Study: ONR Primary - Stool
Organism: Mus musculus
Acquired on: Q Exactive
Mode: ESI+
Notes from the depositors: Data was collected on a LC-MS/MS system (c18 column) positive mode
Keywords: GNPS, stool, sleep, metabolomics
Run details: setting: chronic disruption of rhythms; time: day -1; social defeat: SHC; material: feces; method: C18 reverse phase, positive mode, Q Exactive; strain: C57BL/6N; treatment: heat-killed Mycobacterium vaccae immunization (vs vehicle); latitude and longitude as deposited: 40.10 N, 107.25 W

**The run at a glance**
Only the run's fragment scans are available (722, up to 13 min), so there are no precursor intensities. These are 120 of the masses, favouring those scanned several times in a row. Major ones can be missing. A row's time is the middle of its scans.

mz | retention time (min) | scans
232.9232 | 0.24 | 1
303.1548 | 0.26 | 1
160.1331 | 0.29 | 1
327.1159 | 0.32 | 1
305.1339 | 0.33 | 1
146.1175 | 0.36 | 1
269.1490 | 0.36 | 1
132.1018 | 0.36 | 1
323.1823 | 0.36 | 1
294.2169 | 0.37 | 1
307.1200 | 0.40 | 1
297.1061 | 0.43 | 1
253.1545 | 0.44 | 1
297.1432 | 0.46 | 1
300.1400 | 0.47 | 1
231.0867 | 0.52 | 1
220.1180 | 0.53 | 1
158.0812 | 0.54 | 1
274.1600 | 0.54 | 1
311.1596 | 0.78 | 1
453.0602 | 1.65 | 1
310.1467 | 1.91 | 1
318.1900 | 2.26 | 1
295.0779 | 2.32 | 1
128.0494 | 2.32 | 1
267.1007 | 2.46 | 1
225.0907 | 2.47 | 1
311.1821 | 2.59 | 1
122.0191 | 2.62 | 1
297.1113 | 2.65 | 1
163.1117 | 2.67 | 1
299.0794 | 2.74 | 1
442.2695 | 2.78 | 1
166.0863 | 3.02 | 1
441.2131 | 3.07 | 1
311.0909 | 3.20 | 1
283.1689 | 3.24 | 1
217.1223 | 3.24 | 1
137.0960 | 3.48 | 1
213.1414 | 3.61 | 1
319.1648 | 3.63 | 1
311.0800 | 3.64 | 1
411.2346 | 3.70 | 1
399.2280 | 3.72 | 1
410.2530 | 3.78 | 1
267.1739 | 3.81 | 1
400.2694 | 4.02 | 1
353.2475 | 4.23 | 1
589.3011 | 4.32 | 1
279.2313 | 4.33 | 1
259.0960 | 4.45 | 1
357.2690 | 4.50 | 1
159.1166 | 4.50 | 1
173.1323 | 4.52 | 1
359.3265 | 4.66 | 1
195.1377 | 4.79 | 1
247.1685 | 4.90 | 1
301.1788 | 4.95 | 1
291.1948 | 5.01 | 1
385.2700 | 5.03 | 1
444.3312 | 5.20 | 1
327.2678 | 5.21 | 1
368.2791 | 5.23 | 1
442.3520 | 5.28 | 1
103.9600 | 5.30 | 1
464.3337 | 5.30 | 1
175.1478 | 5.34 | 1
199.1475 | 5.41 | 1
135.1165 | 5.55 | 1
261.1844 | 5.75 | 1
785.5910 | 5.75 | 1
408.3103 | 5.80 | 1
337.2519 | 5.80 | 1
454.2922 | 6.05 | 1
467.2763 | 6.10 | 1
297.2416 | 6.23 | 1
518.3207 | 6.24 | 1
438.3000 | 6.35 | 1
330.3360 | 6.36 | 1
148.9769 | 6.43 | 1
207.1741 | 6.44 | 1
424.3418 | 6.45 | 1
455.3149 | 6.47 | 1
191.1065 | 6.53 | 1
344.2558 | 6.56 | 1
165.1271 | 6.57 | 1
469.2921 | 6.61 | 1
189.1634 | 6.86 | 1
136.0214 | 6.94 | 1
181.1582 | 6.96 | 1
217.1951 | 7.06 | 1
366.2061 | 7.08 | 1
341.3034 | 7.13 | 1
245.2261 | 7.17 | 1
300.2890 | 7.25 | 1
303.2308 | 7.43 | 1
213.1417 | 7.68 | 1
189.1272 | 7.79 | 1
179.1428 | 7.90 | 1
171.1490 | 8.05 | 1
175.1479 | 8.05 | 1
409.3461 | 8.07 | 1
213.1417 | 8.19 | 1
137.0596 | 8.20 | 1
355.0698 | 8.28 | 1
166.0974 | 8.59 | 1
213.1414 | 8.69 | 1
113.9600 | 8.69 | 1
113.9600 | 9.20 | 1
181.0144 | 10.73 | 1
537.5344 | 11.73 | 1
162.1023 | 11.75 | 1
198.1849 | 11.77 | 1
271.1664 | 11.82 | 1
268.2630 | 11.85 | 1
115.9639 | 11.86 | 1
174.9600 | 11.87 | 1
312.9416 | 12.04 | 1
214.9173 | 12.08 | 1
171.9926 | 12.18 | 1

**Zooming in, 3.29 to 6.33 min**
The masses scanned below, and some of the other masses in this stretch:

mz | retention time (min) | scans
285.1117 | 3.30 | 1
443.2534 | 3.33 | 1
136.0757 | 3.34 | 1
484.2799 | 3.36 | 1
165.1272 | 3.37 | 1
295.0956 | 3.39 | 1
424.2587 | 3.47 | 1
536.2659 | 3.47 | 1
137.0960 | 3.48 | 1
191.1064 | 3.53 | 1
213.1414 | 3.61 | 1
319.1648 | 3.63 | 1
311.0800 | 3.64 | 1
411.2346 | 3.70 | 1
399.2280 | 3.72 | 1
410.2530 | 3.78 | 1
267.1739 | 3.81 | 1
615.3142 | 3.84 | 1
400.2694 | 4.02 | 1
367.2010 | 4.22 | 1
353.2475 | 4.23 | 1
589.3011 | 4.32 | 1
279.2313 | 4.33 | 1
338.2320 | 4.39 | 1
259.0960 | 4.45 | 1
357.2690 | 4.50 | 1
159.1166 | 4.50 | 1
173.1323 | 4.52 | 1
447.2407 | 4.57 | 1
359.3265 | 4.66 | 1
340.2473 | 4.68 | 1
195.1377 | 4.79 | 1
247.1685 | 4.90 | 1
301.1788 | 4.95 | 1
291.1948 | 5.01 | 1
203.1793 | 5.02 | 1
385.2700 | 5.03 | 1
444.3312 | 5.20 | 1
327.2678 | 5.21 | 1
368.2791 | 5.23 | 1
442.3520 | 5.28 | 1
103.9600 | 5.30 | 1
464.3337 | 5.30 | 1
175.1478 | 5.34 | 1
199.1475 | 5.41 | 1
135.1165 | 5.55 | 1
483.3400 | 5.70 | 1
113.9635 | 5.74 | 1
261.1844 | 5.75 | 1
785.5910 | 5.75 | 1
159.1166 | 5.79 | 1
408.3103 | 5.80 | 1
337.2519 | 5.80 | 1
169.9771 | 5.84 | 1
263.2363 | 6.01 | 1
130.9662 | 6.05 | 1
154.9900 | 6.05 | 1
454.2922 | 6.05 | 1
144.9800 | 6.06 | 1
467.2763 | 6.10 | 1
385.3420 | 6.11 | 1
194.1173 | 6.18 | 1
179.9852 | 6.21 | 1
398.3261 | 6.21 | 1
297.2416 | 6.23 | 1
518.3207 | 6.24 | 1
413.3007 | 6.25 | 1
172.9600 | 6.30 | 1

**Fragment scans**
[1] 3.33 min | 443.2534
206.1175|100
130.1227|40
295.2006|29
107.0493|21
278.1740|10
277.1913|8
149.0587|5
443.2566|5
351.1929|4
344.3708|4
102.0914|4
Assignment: C25H35N2O5+; most likely C25H34N2O5 as [M+H]+. No structure assigned.
Possible structures for C25H34N2O5 [M+H]+ (probability):
O=C(CCc1ccc(O)cc1)NCCCN(CCCCO)C(=O)CCc1ccc(O)cc1 (in silico), p=18%
not listed, p=82%
Peak assignments:
107.0493: C7H7O+
130.1227: C7H16NO+
149.0587: C9H9O2+
206.1175: C12H16NO2+
277.1913: C16H25N2O2+
278.1740: C16H24NO3+
295.2006: C16H27N2O3+
351.1929: C18H27N2O5+ loss of C7H8
443.2566: precursor

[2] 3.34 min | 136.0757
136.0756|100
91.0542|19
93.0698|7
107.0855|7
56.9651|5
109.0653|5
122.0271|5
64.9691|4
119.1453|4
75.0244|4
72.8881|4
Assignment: Ion formula C8H10NO+; adduct and structure open.

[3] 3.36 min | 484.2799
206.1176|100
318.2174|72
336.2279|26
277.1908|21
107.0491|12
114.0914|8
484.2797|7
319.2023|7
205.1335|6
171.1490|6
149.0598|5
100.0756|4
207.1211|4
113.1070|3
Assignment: Tentatively CC(=O)NCCCCN(CCCNC(=O)CCc1ccc(O)cc1)C(=O)CCc1ccc(O)cc1 (C27H37N3O5, [M+H]+). Likely class: Phenols.
Possible structures for C27H37N3O5 [M+H]+ (probability):
CC(=O)NCCCCN(CCCNC(=O)CCc1ccc(O)cc1)C(=O)CCc1ccc(O)cc1, p=66%
not listed, p=34%
Peak assignments:
107.0491: C7H7O+
114.0914: C6H12NO+
149.0598: C9H9O2+
171.1490: C9H19N2O+
205.1335: C12H17N2O+
206.1176: C12H16NO2+
277.1908: C16H25N2O2+
318.2174: C18H28N3O2+
319.2023: C18H27N2O3+
336.2279: C18H30N3O3+
484.2797: precursor

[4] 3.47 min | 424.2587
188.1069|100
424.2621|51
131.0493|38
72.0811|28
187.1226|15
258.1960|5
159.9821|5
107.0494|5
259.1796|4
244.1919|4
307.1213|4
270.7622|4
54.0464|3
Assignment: Tentative formulas, best first: C25H34N3O3+, score 0.90. Top candidate: [M+H]+ of C25H33N3O3. Under C25H34N3O3+: fragment formulas: 259.1796 C16H23N2O+, 258.1960 C16H24N3+, 188.1069 C12H14NO+, 187.1226 C12H15N2+, 131.0493 C9H7O+, 107.0494 C7H7O+, 72.0811 C4H10N+.

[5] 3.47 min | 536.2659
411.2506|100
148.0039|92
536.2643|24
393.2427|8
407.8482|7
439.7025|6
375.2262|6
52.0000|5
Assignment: [M+Na]+ of C26H43NO7S; probably CC(CCC(=O)NCCS(=O)(=O)O)C1CCC2C3C(O)CC4CC(=O)CCC4(C)C3CC(O)C12C or a near isomer. Likely class: Steroids and steroid derivatives.
Possible structures for C26H43NO7S [M+Na]+ (probability):
CC(CCC(=O)NCCS(=O)(=O)O)C1CCC2C3C(O)CC4CC(=O)CCC4(C)C3CC(O)C12C, p=29%
not listed, p=71%
Peak assignments:
393.2427: C21H38NaO3S+
411.2506: C24H36NaO4+
536.2643: precursor

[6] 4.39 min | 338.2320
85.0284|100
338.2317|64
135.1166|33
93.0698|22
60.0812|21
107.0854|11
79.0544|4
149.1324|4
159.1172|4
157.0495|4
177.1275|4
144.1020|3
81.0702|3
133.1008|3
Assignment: C19H32NO4+; most likely C19H31NO4 as [M+H]+. No structure assigned.
Peak assignments:
60.0812: C3H10N+
79.0544: C6H7+
85.0284: C4H5O2+
93.0698: C7H9+
107.0854: C8H11+
135.1166: C10H15+
338.2317: precursor

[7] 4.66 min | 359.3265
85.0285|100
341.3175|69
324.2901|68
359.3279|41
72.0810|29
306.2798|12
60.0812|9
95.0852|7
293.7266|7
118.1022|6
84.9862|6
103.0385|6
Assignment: C20H43N2O3+; most likely C20H42N2O3 as [M+H]+. No structure assigned. A better scan would help confirm this.
Possible structures for C20H42N2O3 [M+H]+ (probability):
NCCCCNC(=O)CCCCCCCCC(O)CCCCCCO (in silico), p=8%
NCCCCNC(=O)CCCCCCCC(O)CCCCCCCO (in silico), p=7%
not listed, p=85%
Peak assignments:
60.0812: C3H10N+
72.0810: C4H10N+
85.0285: C4H5O2+
95.0852: C7H11+
103.0385: C4H7O3+
306.2798: C20H36NO+ loss of 2 H2O + NH3
324.2901: C20H38NO2+ loss of H2O + NH3
341.3175: C20H41N2O2+ loss of H2O
359.3279: precursor

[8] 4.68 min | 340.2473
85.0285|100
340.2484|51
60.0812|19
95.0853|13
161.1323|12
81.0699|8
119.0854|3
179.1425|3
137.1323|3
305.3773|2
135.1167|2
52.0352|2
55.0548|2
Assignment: Probably CAR 12:2, C19H33NO4, as [M+H]+.
Peak assignments:
60.0812: C3H10N+
81.0699: C6H9+
85.0285: C4H5O2+
95.0853: C7H11+
161.1323: C12H17+
340.2484: precursor

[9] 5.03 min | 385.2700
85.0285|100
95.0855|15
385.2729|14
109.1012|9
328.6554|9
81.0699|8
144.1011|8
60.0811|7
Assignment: Best ion formula, uncertain: C20H37N2O5+. Likely class: Fatty Acyls.
Peak assignments:
60.0811: C3H10N+
81.0699: C6H9+
85.0285: C4H5O2+
95.0855: C7H11+
109.1012: C8H13+
144.1011: C7H14NO2+
385.2729: precursor

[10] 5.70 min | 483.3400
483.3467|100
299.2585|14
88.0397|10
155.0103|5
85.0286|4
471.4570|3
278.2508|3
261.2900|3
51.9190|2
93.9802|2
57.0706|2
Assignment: Low-mass fragments fit 88.0397 C3H6NO2+, 85.0286 C4H5O2+, 57.0706 C4H9+.

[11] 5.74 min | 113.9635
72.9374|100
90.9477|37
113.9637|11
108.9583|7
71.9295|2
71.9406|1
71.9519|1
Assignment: Probably not a sample metabolite as such: iron adduct ion, FeC2H4NO+.

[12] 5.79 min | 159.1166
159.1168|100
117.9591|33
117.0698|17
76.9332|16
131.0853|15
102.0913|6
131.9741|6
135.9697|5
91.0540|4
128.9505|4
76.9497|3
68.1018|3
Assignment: Ion formula C12H15+; adduct and structure open. A better scan would help confirm this.

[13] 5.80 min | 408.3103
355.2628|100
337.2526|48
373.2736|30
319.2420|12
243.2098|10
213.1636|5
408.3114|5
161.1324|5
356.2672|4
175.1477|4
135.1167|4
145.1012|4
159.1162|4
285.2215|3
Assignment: C24H42NO4+; most likely C24H38O4 as [M+NH4]+. No structure assigned. Likely class: Steroids and steroid derivatives.
Possible structures for C24H38O4 [M+NH4]+ (probability):
12alpha-hydroxy-3-oxo-5beta-cholan-24-oate, CC(CCC(=O)O)C1CCC2C3CCC4CC(=O)CCC4(C)C3CC(O)C12C, p=28%
7alpha-hydroxy-3-oxo-5beta-cholan-24-oate, CC(CCC(=O)O)C1CCC2C3C(O)CC4CC(=O)CCC4(C)C3CCC12C, p=21%
CC(CCC(=O)O)C1CCC2C3CC(=O)C4CC(O)CCC4(C)C3CCC12C, p=3%
not listed, p=48%
Peak assignments:
161.1324: C12H17+
213.1636: C16H21+
243.2098: C18H27+
319.2420: C24H31+
337.2526: C24H33O+
355.2628: C24H35O2+ loss of 2 H2O + NH3
373.2736: C24H37O3+ loss of H2O + NH3
408.3114: precursor

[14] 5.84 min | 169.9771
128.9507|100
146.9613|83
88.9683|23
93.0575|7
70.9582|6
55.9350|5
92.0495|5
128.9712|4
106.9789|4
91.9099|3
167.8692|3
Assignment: Likely inorganic or metal-containing ion.

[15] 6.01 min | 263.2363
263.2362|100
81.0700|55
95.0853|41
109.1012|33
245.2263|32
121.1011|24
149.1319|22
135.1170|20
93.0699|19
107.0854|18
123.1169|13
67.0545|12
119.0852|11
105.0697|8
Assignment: Ion formula C18H31O+; adduct and structure open. Likely class: Fatty Acyls.
Peak assignments:
67.0545: C5H7+
81.0700: C6H9+
93.0699: C7H9+
95.0853: C7H11+
105.0697: C8H9+
107.0854: C8H11+
109.1012: C8H13+
119.0852: C9H11+
121.1011: C9H13+
123.1169: C9H15+
135.1170: C10H15+
149.1319: C11H17+
245.2263: C18H29+ loss of H2O
263.2362: precursor

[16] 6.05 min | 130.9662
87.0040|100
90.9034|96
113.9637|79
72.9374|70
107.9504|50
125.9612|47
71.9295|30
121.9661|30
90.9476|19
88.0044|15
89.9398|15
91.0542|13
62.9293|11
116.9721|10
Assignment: Likely inorganic or metal-containing ion.

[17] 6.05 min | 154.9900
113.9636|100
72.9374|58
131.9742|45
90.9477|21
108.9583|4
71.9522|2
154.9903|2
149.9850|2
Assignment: Likely inorganic or metal-containing ion.

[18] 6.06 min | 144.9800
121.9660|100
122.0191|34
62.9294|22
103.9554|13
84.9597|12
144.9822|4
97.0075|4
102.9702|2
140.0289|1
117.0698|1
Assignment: Likely inorganic or metal-containing ion.

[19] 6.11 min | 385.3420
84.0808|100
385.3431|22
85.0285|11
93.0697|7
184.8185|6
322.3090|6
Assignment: C22H45N2O3+; most likely C22H44N2O3 as [M+H]+. No structure assigned. Likely class: Carboxylic acids and derivatives.
Peak assignments:
84.0808: C5H10N+
85.0285: C4H5O2+
93.0697: C7H9+
322.3090: C21H40NO+ loss of CH5NO2
385.3431: precursor

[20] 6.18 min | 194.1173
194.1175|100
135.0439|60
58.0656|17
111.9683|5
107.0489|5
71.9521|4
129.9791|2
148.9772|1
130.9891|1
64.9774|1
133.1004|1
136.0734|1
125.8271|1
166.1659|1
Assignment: Tentatively (4-carboxyphenyl)methyl-trimethylazanium, C[N+](C)(C)Cc1ccc(C(=O)O)cc1 (C11H16NO2, [M]+).
Possible structures for C11H16NO2 [M]+ (probability):
(4-carboxyphenyl)methyl-trimethylazanium, C[N+](C)(C)Cc1ccc(C(=O)O)cc1, p=58%
(3-carboxyphenyl)methyl-trimethylazanium, C[N+](C)(C)Cc1cccc(C(=O)O)c1, p=6%
not listed, p=36%
Peak assignments:
58.0656: C3H8N+
107.0489: C7H7O+ loss of C4H9NO
135.0439: C8H7O2+ loss of C3H9N
194.1175: precursor

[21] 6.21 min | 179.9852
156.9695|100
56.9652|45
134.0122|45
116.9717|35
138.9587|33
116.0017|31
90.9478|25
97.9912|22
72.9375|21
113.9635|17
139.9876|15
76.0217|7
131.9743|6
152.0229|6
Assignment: Probably not a sample metabolite as such: iron adduct ion, FeC5H6N3O+.

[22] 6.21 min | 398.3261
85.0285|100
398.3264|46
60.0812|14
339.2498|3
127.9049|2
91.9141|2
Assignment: C23H44NO4+; most likely C23H44NO4 as [M]+. No structure assigned. Likely class: Fatty Acyls.
Peak assignments:
60.0812: C3H10N+
85.0285: C4H5O2+
398.3264: precursor

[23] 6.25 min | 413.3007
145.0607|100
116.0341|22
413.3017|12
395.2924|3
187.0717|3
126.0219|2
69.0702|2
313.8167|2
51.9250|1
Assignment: C22H41N2O5+; most likely C22H42N2O6 as [M+H-H2O]+. No structure assigned. Likely class: Carboxylic acids and derivatives. A better scan would help confirm this.
Peak assignments:
116.0341: C4H6NO3+
145.0607: C5H9N2O3+
413.3017: precursor

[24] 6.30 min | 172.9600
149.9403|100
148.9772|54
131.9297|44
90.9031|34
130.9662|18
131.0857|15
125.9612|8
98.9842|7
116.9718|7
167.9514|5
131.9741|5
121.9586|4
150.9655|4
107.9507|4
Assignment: Likely inorganic or metal-containing ion.

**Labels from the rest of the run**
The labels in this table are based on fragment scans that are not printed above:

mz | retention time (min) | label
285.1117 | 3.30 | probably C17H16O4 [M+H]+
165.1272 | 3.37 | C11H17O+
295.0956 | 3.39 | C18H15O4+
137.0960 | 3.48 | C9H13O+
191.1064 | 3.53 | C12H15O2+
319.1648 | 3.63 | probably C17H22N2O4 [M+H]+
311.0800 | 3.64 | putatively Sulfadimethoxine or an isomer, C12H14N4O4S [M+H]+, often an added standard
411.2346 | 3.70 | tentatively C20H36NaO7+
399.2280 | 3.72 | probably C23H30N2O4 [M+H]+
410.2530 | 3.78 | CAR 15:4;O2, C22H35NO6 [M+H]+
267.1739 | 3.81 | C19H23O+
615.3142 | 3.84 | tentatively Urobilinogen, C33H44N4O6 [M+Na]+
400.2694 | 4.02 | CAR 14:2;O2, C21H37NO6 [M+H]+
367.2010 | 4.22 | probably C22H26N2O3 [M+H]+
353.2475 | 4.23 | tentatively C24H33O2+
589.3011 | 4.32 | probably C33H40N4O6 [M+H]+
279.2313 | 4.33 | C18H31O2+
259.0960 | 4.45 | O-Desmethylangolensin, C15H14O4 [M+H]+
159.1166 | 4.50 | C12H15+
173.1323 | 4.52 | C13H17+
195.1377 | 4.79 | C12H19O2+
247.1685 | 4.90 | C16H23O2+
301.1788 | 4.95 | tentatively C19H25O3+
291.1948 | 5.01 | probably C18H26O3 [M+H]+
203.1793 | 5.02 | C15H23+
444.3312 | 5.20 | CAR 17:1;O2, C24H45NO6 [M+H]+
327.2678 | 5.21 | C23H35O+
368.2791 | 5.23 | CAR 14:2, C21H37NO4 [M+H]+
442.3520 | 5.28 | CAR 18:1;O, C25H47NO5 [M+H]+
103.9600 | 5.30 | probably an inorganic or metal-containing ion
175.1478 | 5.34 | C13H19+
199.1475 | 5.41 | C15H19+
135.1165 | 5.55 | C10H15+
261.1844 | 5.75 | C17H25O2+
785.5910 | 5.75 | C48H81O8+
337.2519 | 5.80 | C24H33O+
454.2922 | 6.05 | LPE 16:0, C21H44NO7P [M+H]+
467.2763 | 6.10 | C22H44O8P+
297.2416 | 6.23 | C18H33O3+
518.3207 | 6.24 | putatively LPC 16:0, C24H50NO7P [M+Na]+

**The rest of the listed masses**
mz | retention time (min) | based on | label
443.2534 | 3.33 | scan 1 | probably C25H34N2O5 [M+H]+
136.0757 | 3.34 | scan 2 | probably C8H10NO+
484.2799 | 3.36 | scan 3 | tentatively CC(=O)NCCCCN(CCCNC(=O)CCc1ccc(O)cc1)C(=O)CCc1ccc(O)cc1, C27H37N3O5 [M+H]+
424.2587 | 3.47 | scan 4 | unlabelled
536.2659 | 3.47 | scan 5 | likely CC(CCC(=O)NCCS(=O)(=O)O)C1CCC2C3C(O)CC4CC(=O)CCC4(C)C3CC(O)C12C or an isomer, C26H43NO7S [M+Na]+
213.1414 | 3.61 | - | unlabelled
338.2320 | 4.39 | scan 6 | probably C19H31NO4 [M+H]+
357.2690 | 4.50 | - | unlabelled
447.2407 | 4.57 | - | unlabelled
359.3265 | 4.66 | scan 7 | probably C20H42N2O3 [M+H]+
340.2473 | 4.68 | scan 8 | likely CAR 12:2, C19H33NO4 [M+H]+
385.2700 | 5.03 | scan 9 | tentatively C20H37N2O5+
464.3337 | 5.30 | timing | probably [M+Na]+ of the molecule that gives 442.3520 (CAR 18:1;O)
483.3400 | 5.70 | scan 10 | unlabelled
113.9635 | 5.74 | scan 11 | probably an iron adduct ion
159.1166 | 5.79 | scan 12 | probably C12H15+
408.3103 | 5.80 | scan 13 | probably C24H38O4 [M+NH4]+
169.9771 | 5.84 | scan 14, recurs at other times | probably an inorganic or metal-containing ion (perhaps background, or a peak's tail)
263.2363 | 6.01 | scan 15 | C18H31O+
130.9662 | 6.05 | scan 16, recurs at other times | probably an inorganic or metal-containing ion (perhaps background, or a peak's tail)
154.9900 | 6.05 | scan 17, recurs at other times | probably an inorganic or metal-containing ion (perhaps background, or a peak's tail)
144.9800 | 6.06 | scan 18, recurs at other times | probably an inorganic or metal-containing ion (perhaps background, or a peak's tail)
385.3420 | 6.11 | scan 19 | probably C22H44N2O3 [M+H]+
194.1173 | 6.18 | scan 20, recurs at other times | tentatively (4-carboxyphenyl)methyl-trimethylazanium, C11H16NO2 [M]+, usually a lab contaminant (perhaps background, or a peak's tail)
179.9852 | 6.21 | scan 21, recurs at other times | probably an iron adduct ion (perhaps background, or a peak's tail)
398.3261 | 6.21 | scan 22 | probably C23H44NO4 [M]+
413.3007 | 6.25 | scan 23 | probably C22H42N2O6 [M+H-H2O]+
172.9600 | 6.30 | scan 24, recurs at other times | probably an inorganic or metal-containing ion (perhaps background, or a peak's tail)

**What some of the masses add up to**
- At 5.28 min, 2 masses probably come from one molecule, CAR 18:1;O (C25H47NO5): 442.3520 [M+H]+ and 464.3337 [M+Na]+.